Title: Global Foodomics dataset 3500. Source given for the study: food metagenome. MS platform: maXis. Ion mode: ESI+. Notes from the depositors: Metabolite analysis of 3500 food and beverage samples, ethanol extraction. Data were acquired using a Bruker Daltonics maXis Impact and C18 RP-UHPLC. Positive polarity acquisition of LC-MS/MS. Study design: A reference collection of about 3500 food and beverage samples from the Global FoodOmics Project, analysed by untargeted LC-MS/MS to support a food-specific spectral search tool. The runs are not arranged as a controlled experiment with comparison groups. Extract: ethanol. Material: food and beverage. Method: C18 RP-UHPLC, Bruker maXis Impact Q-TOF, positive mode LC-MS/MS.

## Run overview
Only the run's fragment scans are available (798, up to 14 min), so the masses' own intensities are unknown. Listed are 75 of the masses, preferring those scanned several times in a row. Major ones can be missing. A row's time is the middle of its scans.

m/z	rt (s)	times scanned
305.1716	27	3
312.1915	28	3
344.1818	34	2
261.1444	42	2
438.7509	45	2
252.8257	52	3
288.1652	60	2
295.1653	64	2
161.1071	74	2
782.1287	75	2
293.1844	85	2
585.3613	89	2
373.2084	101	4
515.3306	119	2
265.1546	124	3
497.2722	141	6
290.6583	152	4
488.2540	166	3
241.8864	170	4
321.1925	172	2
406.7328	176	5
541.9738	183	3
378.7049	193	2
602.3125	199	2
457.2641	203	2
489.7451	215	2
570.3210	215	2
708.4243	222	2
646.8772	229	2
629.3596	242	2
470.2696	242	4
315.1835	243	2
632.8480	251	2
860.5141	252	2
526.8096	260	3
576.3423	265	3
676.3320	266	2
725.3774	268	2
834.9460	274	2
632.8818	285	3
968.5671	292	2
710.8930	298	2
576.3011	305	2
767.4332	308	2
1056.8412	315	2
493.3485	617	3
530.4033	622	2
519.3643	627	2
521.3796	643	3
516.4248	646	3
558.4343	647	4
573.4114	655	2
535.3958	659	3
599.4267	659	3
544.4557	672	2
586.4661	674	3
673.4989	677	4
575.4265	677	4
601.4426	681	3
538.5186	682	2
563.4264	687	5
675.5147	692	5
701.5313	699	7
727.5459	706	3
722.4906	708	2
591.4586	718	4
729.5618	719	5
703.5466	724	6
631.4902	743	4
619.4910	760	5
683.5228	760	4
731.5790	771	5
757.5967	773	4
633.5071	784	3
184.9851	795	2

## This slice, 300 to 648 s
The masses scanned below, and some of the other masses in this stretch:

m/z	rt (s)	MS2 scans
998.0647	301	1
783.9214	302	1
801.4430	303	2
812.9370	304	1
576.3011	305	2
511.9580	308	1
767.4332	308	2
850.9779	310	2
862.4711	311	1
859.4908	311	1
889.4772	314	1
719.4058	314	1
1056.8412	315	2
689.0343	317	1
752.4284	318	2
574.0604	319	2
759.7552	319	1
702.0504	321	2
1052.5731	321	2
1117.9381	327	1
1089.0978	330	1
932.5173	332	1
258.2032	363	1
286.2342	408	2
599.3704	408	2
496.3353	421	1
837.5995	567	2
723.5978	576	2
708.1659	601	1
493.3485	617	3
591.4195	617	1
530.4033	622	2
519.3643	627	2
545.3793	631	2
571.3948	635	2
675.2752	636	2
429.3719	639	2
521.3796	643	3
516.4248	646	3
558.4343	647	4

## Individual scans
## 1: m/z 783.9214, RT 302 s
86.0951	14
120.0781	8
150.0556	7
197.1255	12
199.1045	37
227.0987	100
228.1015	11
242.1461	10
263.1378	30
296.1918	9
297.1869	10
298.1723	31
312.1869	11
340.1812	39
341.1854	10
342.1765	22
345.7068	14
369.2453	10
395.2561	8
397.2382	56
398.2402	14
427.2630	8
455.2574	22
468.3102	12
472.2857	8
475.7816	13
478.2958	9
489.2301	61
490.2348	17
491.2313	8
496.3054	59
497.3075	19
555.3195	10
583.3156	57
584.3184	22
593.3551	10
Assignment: Low-mass fragments fit 86.0951 C5H12N+. No formula scored well. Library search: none.

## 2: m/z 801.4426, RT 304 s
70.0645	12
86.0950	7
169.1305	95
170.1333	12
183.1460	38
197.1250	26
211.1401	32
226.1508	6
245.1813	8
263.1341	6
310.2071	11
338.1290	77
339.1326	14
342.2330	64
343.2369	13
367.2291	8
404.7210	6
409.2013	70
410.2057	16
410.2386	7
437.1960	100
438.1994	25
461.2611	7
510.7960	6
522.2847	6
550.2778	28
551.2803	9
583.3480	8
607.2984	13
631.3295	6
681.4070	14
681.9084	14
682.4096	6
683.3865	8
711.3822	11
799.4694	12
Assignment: Low-mass fragments fit 86.0950 C5H12N+, 70.0645 C4H8N+. No formula scored well. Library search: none.

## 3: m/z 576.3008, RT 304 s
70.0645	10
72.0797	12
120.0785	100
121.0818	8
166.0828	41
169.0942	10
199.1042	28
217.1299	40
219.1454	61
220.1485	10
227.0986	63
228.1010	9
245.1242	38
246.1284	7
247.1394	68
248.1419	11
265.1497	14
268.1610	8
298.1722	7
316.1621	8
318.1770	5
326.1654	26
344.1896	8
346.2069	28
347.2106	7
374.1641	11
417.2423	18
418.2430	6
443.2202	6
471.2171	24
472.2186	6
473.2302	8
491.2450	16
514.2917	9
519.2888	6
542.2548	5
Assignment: C28H42N5O8+; most likely C28H41N5O8 as [M+H]+. No structure assigned. (p = 0.87).
Assigned peaks:
  70.0645 = C4H8N+
  72.0797 = C4H10N+
  169.0942 = C6H11N5O+•
  199.1042 = C4H15N4O5+
  219.1454 = C8H19N4O3+
  227.0986 = C5H15N4O6+
  245.1242 = C9H17N4O4+
  247.1394 = C9H19N4O4+
  265.1497 = C9H21N4O5+
  268.1610 = C8H22N5O5+
  298.1722 = C9H24N5O6+
  318.1770 = C12H24N5O5+
  326.1654 = C10H24N5O7+
  346.2069 = C14H28N5O5+
  374.1641 = C14H24N5O7+
  417.2423 = C26H31N3O2+•
  473.2302 = C25H33N2O7+ (C3H9N3O lost)
  491.2450 = C24H35N4O7+ (C4H7NO lost)

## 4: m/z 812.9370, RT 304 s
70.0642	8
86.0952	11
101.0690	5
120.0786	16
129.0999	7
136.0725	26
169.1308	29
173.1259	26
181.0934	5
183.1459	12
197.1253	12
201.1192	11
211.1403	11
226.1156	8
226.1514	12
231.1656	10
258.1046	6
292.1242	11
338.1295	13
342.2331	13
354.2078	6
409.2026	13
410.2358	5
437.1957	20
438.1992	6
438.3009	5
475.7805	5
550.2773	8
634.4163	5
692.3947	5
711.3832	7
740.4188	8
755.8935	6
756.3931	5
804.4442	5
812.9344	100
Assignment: Low-mass fragments fit 86.0952 C5H12N+, 70.0642 C4H8N+. No formula scored well. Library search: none.

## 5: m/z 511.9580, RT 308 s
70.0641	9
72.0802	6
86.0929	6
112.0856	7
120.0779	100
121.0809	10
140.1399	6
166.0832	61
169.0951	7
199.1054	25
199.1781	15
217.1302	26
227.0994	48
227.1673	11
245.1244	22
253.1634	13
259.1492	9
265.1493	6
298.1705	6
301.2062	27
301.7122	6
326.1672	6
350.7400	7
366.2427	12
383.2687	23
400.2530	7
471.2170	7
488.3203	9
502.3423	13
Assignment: Low-mass fragments fit 72.0802 C4H10N+, 70.0641 C4H8N+. No formula scored well. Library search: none.

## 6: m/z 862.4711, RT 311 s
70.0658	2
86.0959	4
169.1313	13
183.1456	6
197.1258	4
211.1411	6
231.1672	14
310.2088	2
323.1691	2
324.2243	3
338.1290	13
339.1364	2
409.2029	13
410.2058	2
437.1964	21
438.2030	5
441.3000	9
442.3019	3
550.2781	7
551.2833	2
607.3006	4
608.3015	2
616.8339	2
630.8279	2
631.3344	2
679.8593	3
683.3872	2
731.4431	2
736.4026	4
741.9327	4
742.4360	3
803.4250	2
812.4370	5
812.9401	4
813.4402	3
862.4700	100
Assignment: Low-mass fragments fit 86.0959 C5H12N+, 70.0658 C4H8N+. No formula scored well. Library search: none.

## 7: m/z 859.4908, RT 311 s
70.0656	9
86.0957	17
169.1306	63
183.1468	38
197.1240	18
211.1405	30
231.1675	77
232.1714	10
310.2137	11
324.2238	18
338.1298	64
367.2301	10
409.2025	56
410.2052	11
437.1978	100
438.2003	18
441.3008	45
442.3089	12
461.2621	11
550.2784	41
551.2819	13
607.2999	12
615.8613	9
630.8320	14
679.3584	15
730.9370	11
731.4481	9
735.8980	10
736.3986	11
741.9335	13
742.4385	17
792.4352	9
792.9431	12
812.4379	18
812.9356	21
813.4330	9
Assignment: Low-mass fragments fit 86.0957 C5H12N+, 70.0656 C4H8N+. No formula scored well. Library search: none.

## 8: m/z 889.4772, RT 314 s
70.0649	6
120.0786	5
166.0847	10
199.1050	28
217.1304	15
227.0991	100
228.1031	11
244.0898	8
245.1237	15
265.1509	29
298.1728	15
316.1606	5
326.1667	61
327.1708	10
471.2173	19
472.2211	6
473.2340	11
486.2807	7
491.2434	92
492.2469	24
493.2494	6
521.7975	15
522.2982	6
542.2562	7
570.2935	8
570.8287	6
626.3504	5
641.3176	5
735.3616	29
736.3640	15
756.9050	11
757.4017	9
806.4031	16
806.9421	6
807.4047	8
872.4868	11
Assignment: Best ion formula, uncertain: C44H73O18+. This scan alone may not settle the call. Some main peaks are unassigned, so the spectrum may be mixed.

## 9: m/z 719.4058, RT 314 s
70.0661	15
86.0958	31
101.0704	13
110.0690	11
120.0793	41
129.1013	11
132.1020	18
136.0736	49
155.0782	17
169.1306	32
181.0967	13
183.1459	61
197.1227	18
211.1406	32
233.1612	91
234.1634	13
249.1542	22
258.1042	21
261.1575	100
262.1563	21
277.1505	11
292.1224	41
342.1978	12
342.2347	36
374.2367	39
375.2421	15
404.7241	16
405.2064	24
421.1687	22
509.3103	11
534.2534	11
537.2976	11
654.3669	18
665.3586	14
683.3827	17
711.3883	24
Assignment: Losses from the precursor: 2 H2O to 683.3827. Low-mass fragments fit 132.1020 C6H14NO2+, 101.0704 C4H9N2O+, 86.0958 C5H12N+. No formula scored well. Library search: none.

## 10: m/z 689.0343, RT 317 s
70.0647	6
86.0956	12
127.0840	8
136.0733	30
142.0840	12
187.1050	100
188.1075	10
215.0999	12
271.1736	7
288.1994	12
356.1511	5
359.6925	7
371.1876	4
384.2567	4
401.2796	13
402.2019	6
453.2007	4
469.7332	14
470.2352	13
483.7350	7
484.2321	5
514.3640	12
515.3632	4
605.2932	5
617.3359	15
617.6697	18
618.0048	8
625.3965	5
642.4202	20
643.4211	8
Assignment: Low-mass fragments fit 86.0956 C5H12N+, 70.0647 C4H8N+. No formula scored well. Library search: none.

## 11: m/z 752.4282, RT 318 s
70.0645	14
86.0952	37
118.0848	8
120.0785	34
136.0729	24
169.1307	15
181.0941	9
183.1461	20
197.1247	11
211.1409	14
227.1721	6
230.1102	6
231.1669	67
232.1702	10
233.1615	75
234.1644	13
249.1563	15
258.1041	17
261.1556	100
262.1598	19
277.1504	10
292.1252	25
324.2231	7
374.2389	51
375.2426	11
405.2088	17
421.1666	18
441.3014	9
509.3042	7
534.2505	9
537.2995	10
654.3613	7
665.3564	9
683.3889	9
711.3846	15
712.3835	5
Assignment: Low-mass fragments fit 118.0848 C5H12NO2+, 86.0952 C5H12N+, 70.0645 C4H8N+. No formula scored well. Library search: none.

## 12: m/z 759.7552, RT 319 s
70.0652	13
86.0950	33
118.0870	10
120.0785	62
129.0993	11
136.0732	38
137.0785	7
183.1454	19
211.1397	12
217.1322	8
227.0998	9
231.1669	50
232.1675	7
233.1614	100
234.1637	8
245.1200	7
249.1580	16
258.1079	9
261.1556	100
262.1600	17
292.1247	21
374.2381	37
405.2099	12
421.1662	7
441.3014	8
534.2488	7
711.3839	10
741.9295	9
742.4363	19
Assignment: Low-mass fragments fit 118.0870 C5H12NO2+, 86.0950 C5H12N+, 70.0652 C4H8N+. No formula scored well. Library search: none.

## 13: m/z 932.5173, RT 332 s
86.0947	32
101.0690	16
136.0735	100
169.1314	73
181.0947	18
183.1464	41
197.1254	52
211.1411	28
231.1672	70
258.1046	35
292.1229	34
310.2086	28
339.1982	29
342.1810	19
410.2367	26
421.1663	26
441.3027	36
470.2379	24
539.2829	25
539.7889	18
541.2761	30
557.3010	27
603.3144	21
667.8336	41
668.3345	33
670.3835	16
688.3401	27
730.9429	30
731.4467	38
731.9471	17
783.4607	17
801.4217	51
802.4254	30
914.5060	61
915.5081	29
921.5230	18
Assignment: Best ion formula, uncertain: C46H78NO18+. Another ion of the same compound would help confirm this. (p = 0.78).
Assigned peaks:
  258.1046 = C19H14O+•
  292.1229 = C23H16+•
  339.1982 = C15H31O8+
  342.1810 = C21H26O4+•
  410.2367 = C18H36NO9+
  441.3027 = C21H45O9+
  470.2379 = C23H36NO9+
  539.2829 = C28H43O10+
  668.3345 = C26H54NO18+
  688.3401 = C29H54NO17+
  731.4467 = C37H65NO13+•
  783.4607 = C45H67O11+
  801.4217 = C40H65O16+ (C6H13NO2 lost)
  802.4254 = C39H64NO16+ (C7H14O2 lost)
  914.5060 = C46H76NO17+ (H2O lost)

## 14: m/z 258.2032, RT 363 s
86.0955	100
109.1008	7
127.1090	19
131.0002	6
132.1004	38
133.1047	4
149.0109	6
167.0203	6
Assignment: No formula scored well. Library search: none.

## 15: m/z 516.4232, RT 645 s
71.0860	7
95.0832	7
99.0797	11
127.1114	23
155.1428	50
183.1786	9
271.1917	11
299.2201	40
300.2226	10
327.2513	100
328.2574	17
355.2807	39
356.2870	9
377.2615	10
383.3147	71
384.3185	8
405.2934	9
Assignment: Best ion formula, uncertain: C29H58NO6+.
Assigned peaks:
  71.0860 = C5H11+
  99.0797 = C6H11O+
  127.1114 = C8H15O+
  155.1428 = C10H19O+
  271.1917 = C18H25NO+•
  299.2201 = C17H31O4+
  327.2513 = C19H35O4+ (C10H23NO2 lost)
  355.2807 = C21H39O4+ (C8H19NO2 lost)
  383.3147 = C23H43O4+ (C6H15NO2 lost)

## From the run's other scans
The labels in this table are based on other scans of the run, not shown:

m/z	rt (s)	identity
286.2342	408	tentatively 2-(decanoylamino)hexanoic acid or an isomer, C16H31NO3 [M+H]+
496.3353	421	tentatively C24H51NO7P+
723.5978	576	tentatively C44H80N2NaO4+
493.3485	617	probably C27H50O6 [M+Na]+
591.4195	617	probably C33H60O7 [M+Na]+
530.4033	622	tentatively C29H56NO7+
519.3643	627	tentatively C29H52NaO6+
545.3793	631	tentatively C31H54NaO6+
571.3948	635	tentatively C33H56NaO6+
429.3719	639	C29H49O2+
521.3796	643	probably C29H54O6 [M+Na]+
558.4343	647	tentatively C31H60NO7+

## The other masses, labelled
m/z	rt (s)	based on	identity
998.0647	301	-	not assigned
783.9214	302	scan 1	not assigned
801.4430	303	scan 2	not assigned
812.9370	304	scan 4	not assigned
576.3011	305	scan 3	probably C28H41N5O8 [M+H]+
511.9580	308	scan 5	not assigned
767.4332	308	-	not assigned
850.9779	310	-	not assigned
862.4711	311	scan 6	not assigned
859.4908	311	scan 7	not assigned
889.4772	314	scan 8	tentatively C44H73O18+ (the spectrum may be mixed)
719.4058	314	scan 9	not assigned
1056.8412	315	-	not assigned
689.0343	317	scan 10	not assigned
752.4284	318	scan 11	not assigned
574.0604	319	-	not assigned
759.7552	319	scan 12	not assigned
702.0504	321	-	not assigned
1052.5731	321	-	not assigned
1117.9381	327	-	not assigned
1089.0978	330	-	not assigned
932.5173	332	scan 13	tentatively C46H78NO18+
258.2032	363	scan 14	not assigned
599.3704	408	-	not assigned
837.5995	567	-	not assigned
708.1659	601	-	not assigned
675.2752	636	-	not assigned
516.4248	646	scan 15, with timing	probably [M+NH4]+ of the molecule that gives 521.3796 (C29H54O6)

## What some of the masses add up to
- At 643 s, 2 masses probably come from one molecule, C29H54O6: 521.3796 [M+Na]+ and 516.4248 [M+NH4]+.